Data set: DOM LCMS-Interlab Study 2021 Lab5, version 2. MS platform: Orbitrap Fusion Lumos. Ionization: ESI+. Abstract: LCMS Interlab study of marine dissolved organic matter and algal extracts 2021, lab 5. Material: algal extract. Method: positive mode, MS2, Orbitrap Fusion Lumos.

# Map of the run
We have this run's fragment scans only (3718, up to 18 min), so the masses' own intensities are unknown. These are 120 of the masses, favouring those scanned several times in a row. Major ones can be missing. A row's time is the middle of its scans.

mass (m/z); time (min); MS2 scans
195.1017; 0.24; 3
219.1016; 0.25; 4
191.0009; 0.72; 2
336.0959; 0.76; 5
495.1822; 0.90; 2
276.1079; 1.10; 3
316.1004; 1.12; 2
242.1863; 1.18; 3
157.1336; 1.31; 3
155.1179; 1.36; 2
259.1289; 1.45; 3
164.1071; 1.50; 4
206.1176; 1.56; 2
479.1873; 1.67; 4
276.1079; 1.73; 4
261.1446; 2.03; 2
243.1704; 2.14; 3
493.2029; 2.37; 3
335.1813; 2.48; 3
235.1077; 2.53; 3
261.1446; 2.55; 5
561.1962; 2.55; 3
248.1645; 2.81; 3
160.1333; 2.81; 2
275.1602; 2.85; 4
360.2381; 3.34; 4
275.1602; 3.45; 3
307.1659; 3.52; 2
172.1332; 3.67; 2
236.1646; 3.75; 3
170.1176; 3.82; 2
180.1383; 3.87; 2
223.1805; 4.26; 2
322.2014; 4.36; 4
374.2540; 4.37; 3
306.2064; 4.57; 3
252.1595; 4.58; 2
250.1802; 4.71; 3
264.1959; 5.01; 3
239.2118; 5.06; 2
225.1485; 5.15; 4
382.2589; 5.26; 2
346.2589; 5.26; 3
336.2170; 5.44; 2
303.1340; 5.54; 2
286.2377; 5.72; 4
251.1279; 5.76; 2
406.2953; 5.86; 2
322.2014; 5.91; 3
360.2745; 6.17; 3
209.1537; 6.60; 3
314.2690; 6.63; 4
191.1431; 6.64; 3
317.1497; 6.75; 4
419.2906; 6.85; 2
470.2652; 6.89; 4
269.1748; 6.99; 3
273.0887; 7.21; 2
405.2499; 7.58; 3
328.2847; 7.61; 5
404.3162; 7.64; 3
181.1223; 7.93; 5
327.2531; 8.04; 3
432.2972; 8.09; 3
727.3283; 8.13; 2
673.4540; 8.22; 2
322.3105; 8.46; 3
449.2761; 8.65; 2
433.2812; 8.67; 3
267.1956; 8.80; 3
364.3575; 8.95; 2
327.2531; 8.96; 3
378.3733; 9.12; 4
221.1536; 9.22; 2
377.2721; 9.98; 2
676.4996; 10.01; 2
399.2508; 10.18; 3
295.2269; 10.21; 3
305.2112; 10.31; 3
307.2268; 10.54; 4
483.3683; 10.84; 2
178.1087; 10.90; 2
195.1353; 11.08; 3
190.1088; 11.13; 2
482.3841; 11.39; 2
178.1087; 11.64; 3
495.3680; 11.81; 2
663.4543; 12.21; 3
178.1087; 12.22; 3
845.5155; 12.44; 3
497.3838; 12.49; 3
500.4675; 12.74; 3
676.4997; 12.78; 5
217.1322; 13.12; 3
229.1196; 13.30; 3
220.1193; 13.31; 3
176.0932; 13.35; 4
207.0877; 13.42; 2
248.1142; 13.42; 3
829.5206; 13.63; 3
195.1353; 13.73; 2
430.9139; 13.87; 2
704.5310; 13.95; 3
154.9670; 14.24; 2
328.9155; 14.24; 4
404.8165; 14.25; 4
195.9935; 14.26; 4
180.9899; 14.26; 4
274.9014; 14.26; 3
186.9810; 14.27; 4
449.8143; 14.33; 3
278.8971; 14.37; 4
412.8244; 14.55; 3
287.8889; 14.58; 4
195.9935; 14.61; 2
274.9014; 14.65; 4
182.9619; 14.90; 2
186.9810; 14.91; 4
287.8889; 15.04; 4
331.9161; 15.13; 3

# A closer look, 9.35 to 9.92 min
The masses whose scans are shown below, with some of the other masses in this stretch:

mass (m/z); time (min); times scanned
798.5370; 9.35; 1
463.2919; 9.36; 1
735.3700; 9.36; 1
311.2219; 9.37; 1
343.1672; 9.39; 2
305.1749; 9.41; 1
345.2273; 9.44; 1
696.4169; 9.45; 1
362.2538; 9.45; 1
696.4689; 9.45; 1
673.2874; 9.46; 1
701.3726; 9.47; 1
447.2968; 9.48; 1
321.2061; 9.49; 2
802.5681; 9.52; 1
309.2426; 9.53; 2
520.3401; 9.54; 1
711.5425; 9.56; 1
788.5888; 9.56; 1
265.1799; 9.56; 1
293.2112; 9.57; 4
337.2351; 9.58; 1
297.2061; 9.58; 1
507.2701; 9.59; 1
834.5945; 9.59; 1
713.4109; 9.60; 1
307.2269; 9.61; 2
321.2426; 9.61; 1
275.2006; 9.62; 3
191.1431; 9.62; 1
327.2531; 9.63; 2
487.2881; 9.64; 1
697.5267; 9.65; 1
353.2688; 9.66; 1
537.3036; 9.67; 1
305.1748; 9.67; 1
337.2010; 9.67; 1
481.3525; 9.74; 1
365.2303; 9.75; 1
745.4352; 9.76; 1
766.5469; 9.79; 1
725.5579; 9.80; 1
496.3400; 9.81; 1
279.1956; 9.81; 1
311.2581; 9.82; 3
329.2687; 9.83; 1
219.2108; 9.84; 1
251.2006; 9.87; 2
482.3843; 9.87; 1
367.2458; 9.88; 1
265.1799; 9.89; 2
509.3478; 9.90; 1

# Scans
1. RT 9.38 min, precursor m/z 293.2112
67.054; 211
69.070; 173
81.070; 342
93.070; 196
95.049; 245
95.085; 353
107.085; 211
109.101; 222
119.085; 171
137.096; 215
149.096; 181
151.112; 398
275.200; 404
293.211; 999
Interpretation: Composition C18H29O3+; not identified further. Likely class: Fatty Acyls.
Peak formulas, by exact mass: 67.054: C5H7+ | 69.070: C5H9+ | 81.070: C6H9+ | 93.070: C7H9+ | 95.049: C6H7O+ | 95.085: C7H11+ | 107.085: C8H11+ | 109.101: C8H13+ | 119.085: C9H11+ | 137.096: C9H13O+ | 149.096: C10H13O+ | 151.112: C10H15O+ | 275.200: C18H27O2+ (H2O lost) | 293.211: C18H29O3+ precursor

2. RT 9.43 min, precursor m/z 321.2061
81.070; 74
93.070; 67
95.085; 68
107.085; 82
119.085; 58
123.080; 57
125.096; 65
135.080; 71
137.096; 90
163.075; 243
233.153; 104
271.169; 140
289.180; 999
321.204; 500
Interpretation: C19H29O4+; most likely C19H28O4 as [M+H]+. No structure assigned.
Peak formulas, by exact mass: 81.070: C6H9+ | 93.070: C7H9+ | 95.085: C7H11+ | 107.085: C8H11+ | 119.085: C9H11+ | 123.080: C8H11O+ | 125.096: C8H13O+ | 135.080: C9H11O+ | 137.096: C9H13O+ | 163.075: C10H11O2+ | 233.153: C15H21O2+ (C4H8O2 lost) | 271.169: C18H23O2+ | 289.180: C18H25O3+ (CH4O lost) | 321.204: C19H29O4+ precursor
Chance of each structure for C19H28O4 [M+H]+: CCC1=C(C=CC(=O)CCCCCCCC(=O)OC)CCC1=O: 18% | none of these: 82%

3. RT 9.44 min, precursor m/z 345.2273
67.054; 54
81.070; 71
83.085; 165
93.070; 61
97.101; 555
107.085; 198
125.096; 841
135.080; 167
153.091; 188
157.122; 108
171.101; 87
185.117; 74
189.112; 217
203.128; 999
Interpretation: C18H33O6+; most likely C18H32O6 as [M+H]+. No structure assigned.
Peak formulas, by exact mass: 67.054: C5H7+ | 81.070: C6H9+ | 83.085: C6H11+ | 93.070: C7H9+ | 97.101: C7H13+ | 107.085: C8H11+ | 125.096: C8H13O+ | 135.080: C9H11O+ | 153.091: C9H13O2+ | 157.122: C9H17O2+ | 171.101: C9H15O3+ | 185.117: C10H17O3+ | 189.112: C9H17O4+ | 203.128: C10H19O4+

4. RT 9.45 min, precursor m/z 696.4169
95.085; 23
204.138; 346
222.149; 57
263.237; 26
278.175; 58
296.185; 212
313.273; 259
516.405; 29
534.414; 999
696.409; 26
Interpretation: Ranked ion formulas (unconfirmed): C33H62NO14+ 0.79. Top candidate: [M+NH4]+ of C33H58O14. If C33H62NO14+: fragment formulas: 313.273 C19H37O3+, 296.185 C16H26NO4+, 278.175 C16H24NO3+, 222.149 C13H20NO2+, 204.138 C13H18NO+. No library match.

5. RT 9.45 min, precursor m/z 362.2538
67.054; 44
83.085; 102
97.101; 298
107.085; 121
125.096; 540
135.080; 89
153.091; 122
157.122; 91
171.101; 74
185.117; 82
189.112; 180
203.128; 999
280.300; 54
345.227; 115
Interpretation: Comes out with scan 3, and together they fit one molecule, C18H32O6, as [M+H]+ there and [M+NH4]+ here. That would make the ion C18H36NO6+.
Peak formulas, by exact mass: 67.054: C5H7+ | 83.085: C6H11+ | 97.101: C7H13+ | 107.085: C8H11+ | 125.096: C8H13O+ | 135.080: C9H11O+ | 153.091: C9H13O2+ | 157.122: C9H17O2+ | 171.101: C9H15O3+ | 185.117: C10H17O3+ | 189.112: C9H17O4+ | 203.128: C10H19O4+

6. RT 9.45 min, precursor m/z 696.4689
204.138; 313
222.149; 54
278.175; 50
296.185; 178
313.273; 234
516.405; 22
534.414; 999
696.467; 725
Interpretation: Ion formula probably C38H66NO10+.
Peak formulas, by exact mass: 204.138: C13H18NO+ | 222.149: C13H20NO2+ | 278.175: C16H24NO3+ | 296.185: C16H26NO4+ | 313.273: C19H37O3+ | 534.414: C32H56NO5+ | 696.467: C38H66NO10+ precursor

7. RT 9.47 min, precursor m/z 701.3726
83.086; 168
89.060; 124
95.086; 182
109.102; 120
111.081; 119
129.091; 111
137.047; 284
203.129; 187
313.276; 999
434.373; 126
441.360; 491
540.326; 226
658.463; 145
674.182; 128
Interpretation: By mass alone: 89.060 C4H9O2+, 83.086 C6H11+. Formula: undetermined. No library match.

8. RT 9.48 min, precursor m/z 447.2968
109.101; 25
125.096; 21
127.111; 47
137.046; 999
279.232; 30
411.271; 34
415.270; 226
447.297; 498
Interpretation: Precursor loses CH4O to 415.270. Ranked ion formulas (unconfirmed): C24H39N4O4+ 0.77. Top candidate: [M+H]+ of C24H38N4O4. If C24H39N4O4+: fragment formulas: 415.270 C23H35N4O3+, 137.046 C5H5N4O+, 127.111 C8H15O+. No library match.

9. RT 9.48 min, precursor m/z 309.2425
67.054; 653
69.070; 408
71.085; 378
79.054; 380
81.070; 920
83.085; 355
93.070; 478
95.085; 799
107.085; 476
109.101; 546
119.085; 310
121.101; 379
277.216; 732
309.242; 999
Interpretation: A weak lead: FA 18:3;O methyl ester, C19H32O3, [M+H]+.
Peak formulas, by exact mass: 67.054: C5H7+ | 69.070: C5H9+ | 71.085: C5H11+ | 79.054: C6H7+ | 81.070: C6H9+ | 83.085: C6H11+ | 93.070: C7H9+ | 95.085: C7H11+ | 107.085: C8H11+ | 109.101: C8H13+ | 119.085: C9H11+ | 121.101: C9H13+ | 277.216: C18H29O2+ (CH4O lost) | 309.242: C19H33O3+ precursor

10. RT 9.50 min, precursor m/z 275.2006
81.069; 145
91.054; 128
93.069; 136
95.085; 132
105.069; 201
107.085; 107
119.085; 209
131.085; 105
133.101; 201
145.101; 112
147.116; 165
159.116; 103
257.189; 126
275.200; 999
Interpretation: Composition C18H27O2+; not identified further. Likely class: Fatty Acyls.
Peak formulas, by exact mass: 81.069: C6H9+ | 91.054: C7H7+ | 93.069: C7H9+ | 95.085: C7H11+ | 105.069: C8H9+ | 107.085: C8H11+ | 119.085: C9H11+ | 131.085: C10H11+ | 133.101: C10H13+ | 145.101: C11H13+ | 147.116: C11H15+ | 159.116: C12H15+ | 257.189: C18H25O+ (H2O lost) | 275.200: C18H27O2+ precursor

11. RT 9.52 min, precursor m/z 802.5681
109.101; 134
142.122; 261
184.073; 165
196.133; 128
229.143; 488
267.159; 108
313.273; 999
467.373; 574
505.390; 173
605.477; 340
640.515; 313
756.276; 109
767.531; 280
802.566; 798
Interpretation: Precursor loses C6H10O5 to 640.515. By mass alone: 142.122 C8H16NO+, 109.101 C8H13+. Formula: undetermined. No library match.

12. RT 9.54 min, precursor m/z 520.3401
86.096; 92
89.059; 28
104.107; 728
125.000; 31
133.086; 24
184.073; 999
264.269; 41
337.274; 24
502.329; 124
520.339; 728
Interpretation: Fragments are those of a lysophosphatidylcholine. Mass fits LPC 18:2, C26H50NO7P, as [M+H]+. Double-bond position and branching are not determined.
Peak formulas, by exact mass: 86.096: C5H12N+ | 104.107: C5H14NO+ | 184.073: C5H15NO4P+ | 264.269: C18H34N+ | 502.329: C26H49NO6P+ (H2O lost) | 520.339: C26H51NO7P+ precursor

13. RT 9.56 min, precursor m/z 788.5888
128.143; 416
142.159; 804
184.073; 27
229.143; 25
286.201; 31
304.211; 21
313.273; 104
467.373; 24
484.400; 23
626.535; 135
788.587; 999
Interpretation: Precursor loses C6H10O5 to 626.535. By mass alone: 142.159 C9H20N+, 128.143 C8H18N+. Formula: undetermined. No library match.

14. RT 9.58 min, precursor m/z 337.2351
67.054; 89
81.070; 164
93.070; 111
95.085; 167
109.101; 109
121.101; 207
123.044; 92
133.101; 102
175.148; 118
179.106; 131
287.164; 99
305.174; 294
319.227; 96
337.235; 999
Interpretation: Ion formula probably C18H34NaO4+. The call may need more than this one scan.
Peak formulas, by exact mass: 67.054: C5H7+ | 81.070: C6H9+ | 93.070: C7H9+ | 95.085: C7H11+ | 109.101: C8H13+ | 121.101: C9H13+ | 123.044: C7H7O2+ | 133.101: C10H13+ | 175.148: C13H19+ | 179.106: C11H15O2+ | 337.235: C18H34NaO4+ precursor

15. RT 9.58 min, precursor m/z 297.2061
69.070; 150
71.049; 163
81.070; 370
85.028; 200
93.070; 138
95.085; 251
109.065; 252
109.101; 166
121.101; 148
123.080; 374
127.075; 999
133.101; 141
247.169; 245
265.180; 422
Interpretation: Ion formula probably C17H29O4+.
Peak formulas, by exact mass: 69.070: C5H9+ | 71.049: C4H7O+ | 81.070: C6H9+ | 85.028: C4H5O2+ | 93.070: C7H9+ | 95.085: C7H11+ | 109.065: C7H9O+ | 109.101: C8H13+ | 121.101: C9H13+ | 123.080: C8H11O+ | 127.075: C7H11O2+ | 133.101: C10H13+ | 247.169: C16H23O2+ | 265.180: C16H25O3+ (CH4O lost)

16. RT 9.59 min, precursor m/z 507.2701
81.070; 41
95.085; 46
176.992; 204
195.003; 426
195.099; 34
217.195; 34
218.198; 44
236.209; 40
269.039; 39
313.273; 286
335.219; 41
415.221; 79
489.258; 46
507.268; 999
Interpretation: Likely the lipid LPG 16:0 (C22H45O9P, [M+Na]+).
Peak formulas, by exact mass: 81.070: C6H9+ | 95.085: C7H11+ | 176.992: C3H7NaO5P+ | 195.003: C3H9NaO6P+ | 195.099: C9H16NaO3+ | 217.195: C16H25+ | 269.039: C6H15NaO8P+ | 313.273: C19H37O3+ | 415.221: C19H37NaO6P+ (C3H8O3 lost) | 489.258: C22H43NaO8P+ (H2O lost) | 507.268: C22H45NaO9P+ precursor

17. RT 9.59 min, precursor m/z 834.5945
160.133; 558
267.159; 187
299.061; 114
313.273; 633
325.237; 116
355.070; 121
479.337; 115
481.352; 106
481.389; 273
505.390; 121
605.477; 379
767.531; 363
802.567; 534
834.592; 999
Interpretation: Precursor loses CH4O to 802.567. By mass alone: 160.133 C8H18NO2+. Formula: undetermined. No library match.

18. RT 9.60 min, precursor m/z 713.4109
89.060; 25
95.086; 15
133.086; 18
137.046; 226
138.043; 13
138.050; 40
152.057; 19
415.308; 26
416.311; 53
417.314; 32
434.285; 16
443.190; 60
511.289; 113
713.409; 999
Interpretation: By mass alone: 95.086 C7H11+, 89.060 C4H9O2+. Formula: undetermined. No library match.

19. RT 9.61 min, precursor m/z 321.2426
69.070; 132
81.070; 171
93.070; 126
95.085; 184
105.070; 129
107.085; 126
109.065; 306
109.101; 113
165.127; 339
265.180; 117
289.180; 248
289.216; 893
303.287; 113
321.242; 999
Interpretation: Composition C20H33O3+; not identified further.
Peak formulas, by exact mass: 69.070: C5H9+ | 81.070: C6H9+ | 93.070: C7H9+ | 95.085: C7H11+ | 105.070: C8H9+ | 107.085: C8H11+ | 109.065: C7H9O+ | 109.101: C8H13+ | 165.127: C11H17O+ | 265.180: C16H25O3+ (C4H8 lost) | 289.216: C19H29O2+ (CH4O lost) | 321.242: C20H33O3+ precursor

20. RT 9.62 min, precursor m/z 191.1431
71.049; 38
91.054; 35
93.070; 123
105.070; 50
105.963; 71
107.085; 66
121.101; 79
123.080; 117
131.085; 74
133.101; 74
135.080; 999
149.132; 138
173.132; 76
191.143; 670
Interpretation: Composition C13H19O+; not identified further.
Peak formulas, by exact mass: 93.070: C7H9+ (C6H10O lost) | 105.070: C8H9+ (C5H10O lost) | 107.085: C8H11+ (C5H8O lost) | 121.101: C9H13+ (C4H6O lost) | 123.080: C8H11O+ (C5H8 lost) | 131.085: C10H11+ (C3H8O lost) | 133.101: C10H13+ (C3H6O lost) | 135.080: C9H11O+ (C4H8 lost) | 149.132: C11H17+ (C2H2O lost) | 173.132: C13H17+ (H2O lost) | 191.143: C13H19O+ precursor
Chance of each structure: 4-(2,6,6-trimethylcyclohex-2-en-1-ylidene)but-3-en-2-one, CC(=O)C=C=C1C(C)=CCCC1(C)C as [M+H]+: 13% | hydroxy-beta-ionone, CC(=O)C=CC1=C(C)CC(O)CC1(C)C as [M+H-H2O]+: 6% | none of these: 81%

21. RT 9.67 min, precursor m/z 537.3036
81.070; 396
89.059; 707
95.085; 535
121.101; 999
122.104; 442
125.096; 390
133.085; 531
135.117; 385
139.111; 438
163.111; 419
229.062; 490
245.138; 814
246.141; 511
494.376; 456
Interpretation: By mass alone: 163.111 C11H15O+, 139.111 C9H15O+, 135.117 C10H15+, 133.085 C6H13O3+, 125.096 C8H13O+, 121.101 C9H13+, 95.085 C7H11+, 89.059 C4H9O2+, 81.070 C6H9+. Possible markers: 133.085 (polyethylene glycol unit), 89.059 (polyethylene glycol unit). Formula: undetermined. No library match.

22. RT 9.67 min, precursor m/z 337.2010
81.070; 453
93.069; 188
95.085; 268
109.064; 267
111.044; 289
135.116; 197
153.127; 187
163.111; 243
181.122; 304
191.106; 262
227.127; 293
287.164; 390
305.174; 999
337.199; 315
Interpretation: Ion formula probably C19H29O5+.
Peak formulas, by exact mass: 81.070: C6H9+ | 93.069: C7H9+ | 95.085: C7H11+ | 109.064: C7H9O+ | 111.044: C6H7O2+ | 135.116: C10H15+ | 153.127: C10H17O+ | 163.111: C11H15O+ | 181.122: C11H17O2+ | 191.106: C12H15O2+ | 227.127: C12H19O4+ | 287.164: C18H23O3+ | 305.174: C18H25O4+ (CH4O lost) | 337.199: C19H29O5+ precursor

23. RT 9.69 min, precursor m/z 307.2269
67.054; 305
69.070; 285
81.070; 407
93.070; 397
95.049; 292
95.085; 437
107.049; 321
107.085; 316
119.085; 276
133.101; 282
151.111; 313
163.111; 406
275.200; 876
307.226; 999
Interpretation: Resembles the [M+H-2H2O]+ spectrum of FA 18:2;O3 (m/z 293.2111); the precursor differs by +CH2. That gives C19H31O3+. Probably one more CH2 (methylated form or homolog); the site is not known. Treat the relationship as a lead only.
Peak formulas, by exact mass: 67.054: C5H7+ | 69.070: C5H9+ | 81.070: C6H9+ | 93.070: C7H9+ | 95.049: C6H7O+ | 95.085: C7H11+ | 107.049: C7H7O+ | 107.085: C8H11+ | 119.085: C9H11+ | 133.101: C10H13+ | 151.111: C10H15O+ | 163.111: C11H15O+ | 275.200: C18H27O2+ (CH4O lost) | 307.226: C19H31O3+ precursor

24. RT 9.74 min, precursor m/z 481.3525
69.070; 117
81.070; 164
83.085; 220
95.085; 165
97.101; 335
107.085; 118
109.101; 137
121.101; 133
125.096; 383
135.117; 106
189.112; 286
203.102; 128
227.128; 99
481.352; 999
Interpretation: Ion formula probably C28H49O6+.
Peak formulas, by exact mass: 69.070: C5H9+ | 81.070: C6H9+ | 83.085: C6H11+ | 95.085: C7H11+ | 97.101: C7H13+ | 107.085: C8H11+ | 109.101: C8H13+ | 121.101: C9H13+ | 125.096: C8H13O+ | 135.117: C10H15+ | 189.112: C9H17O4+ | 227.128: C12H19O4+ | 481.352: C28H49O6+ precursor

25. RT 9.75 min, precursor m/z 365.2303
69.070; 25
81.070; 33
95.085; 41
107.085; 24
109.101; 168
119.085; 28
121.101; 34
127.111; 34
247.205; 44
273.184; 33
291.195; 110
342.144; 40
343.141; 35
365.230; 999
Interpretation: By mass alone: 127.111 C8H15O+, 121.101 C9H13+, 119.085 C9H11+, 109.101 C8H13+, 107.085 C8H11+, 95.085 C7H11+, 81.070 C6H9+, 69.070 C5H9+. Ranked ion formulas (unconfirmed): C19H34NaO5+ 0.26. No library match.

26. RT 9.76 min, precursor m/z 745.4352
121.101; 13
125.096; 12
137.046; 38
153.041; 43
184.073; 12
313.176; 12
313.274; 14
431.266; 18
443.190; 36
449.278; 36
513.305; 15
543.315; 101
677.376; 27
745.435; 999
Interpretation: By mass alone: 137.046 C5H5N4O+, 125.096 C8H13O+, 121.101 C9H13+. Formula: undetermined. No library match.

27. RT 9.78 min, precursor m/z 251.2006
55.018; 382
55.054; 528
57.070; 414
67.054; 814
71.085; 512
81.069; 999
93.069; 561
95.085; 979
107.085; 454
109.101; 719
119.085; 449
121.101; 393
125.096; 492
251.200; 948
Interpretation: Composition C16H27O2+; not identified further.
Peak formulas, by exact mass: 55.018: C3H3O+ | 55.054: C4H7+ | 57.070: C4H9+ | 67.054: C5H7+ | 71.085: C5H11+ | 81.069: C6H9+ | 93.069: C7H9+ | 95.085: C7H11+ | 107.085: C8H11+ | 109.101: C8H13+ | 119.085: C9H11+ | 121.101: C9H13+ | 125.096: C8H13O+ | 251.200: C16H27O2+ precursor

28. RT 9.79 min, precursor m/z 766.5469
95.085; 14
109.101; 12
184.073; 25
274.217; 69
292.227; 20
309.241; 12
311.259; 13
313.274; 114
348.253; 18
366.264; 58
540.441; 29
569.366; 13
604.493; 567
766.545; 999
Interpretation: Ion formula probably C43H76NO10+.
Peak formulas, by exact mass: 274.217: C18H28NO+ | 313.274: C19H37O3+ | 366.264: C21H36NO4+ | 540.441: C35H58NO3+ | 604.493: C37H66NO5+ | 766.545: C43H76NO10+ precursor

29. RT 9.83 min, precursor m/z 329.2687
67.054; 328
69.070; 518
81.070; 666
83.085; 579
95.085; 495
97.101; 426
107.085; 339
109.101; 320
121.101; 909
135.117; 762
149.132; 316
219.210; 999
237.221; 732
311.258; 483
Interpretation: Composition C19H37O4+; not identified further. Likely class: Glycerolipids.
Peak formulas, by exact mass: 67.054: C5H7+ | 69.070: C5H9+ | 81.070: C6H9+ | 83.085: C6H11+ | 95.085: C7H11+ | 97.101: C7H13+ | 107.085: C8H11+ | 109.101: C8H13+ | 121.101: C9H13+ | 135.117: C10H15+ | 149.132: C11H17+ | 219.210: C16H27+ | 237.221: C16H29O+ (C3H8O3 lost) | 311.258: C19H35O3+ (H2O lost)

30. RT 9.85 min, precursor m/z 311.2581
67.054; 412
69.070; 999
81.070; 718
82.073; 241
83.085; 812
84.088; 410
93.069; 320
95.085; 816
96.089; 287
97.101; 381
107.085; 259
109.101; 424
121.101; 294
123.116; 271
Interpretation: Composition C19H35O3+; not identified further.
Peak formulas, by exact mass: 67.054: C5H7+ | 69.070: C5H9+ | 81.070: C6H9+ | 83.085: C6H11+ | 93.069: C7H9+ | 95.085: C7H11+ | 97.101: C7H13+ | 107.085: C8H11+ | 109.101: C8H13+ | 121.101: C9H13+ | 123.116: C9H15+

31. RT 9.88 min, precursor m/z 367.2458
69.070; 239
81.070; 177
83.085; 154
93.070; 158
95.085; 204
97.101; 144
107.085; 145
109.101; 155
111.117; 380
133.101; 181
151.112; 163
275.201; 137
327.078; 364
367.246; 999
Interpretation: By mass alone: 151.112 C10H15O+, 133.101 C10H13+, 111.117 C8H15+, 109.101 C8H13+, 107.085 C8H11+, 97.101 C7H13+, 95.085 C7H11+, 93.070 C7H9+, 83.085 C6H11+, 81.070 C6H9+, 69.070 C5H9+. Formula: undetermined. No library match.

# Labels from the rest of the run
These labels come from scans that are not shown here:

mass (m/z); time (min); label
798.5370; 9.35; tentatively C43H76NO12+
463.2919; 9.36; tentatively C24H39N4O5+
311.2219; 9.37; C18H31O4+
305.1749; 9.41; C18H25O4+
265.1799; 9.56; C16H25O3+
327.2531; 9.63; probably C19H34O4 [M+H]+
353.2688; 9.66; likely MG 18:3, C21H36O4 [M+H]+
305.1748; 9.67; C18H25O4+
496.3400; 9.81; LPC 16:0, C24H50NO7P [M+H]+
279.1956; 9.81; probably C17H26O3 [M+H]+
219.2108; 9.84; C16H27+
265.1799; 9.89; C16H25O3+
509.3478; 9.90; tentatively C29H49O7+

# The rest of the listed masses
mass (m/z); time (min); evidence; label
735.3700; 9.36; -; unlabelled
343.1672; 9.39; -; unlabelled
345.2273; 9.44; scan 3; probably C18H32O6 [M+H]+
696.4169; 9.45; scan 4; unlabelled
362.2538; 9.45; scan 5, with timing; probably [M+NH4]+ of the molecule that gives 345.2273 (C18H32O6)
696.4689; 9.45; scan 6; tentatively C38H66NO10+
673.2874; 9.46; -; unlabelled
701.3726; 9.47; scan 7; unlabelled
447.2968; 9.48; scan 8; unlabelled
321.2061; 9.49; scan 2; probably C19H28O4 [M+H]+
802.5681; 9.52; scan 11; unlabelled
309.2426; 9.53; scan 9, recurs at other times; tentatively FA 18:3;O methyl ester, C19H32O3 [M+H]+ (perhaps background, or a peak's tail)
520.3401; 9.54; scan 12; LPC 18:2, C26H50NO7P [M+H]+
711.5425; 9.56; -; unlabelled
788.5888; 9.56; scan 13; unlabelled
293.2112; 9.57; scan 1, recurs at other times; C18H29O3+ (perhaps background, or a peak's tail)
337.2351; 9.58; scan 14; tentatively C18H34NaO4+
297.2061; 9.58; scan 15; tentatively C17H29O4+
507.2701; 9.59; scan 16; likely LPG 16:0, C22H45O9P [M+Na]+
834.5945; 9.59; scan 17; unlabelled
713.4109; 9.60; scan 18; unlabelled
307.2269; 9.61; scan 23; C19H31O3+
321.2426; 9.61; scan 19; C20H33O3+
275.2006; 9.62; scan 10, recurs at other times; C18H27O2+ (perhaps background, or a peak's tail)
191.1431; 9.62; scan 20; C13H19O+
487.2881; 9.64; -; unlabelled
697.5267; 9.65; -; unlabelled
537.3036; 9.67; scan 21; unlabelled
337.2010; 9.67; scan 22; tentatively C19H29O5+
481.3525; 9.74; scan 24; tentatively C28H49O6+
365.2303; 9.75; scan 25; unlabelled
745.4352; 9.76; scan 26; unlabelled
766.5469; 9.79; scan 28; tentatively C43H76NO10+
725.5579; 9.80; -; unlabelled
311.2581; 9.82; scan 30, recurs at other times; C19H35O3+ (perhaps background, or a peak's tail)
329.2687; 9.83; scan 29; C19H37O4+
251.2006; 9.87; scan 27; C16H27O2+
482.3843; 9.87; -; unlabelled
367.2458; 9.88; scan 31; unlabelled

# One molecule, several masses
- At 9.44 min, 2 masses probably come from one molecule, C18H32O6: 345.2273 [M+H]+ and 362.2538 [M+NH4]+.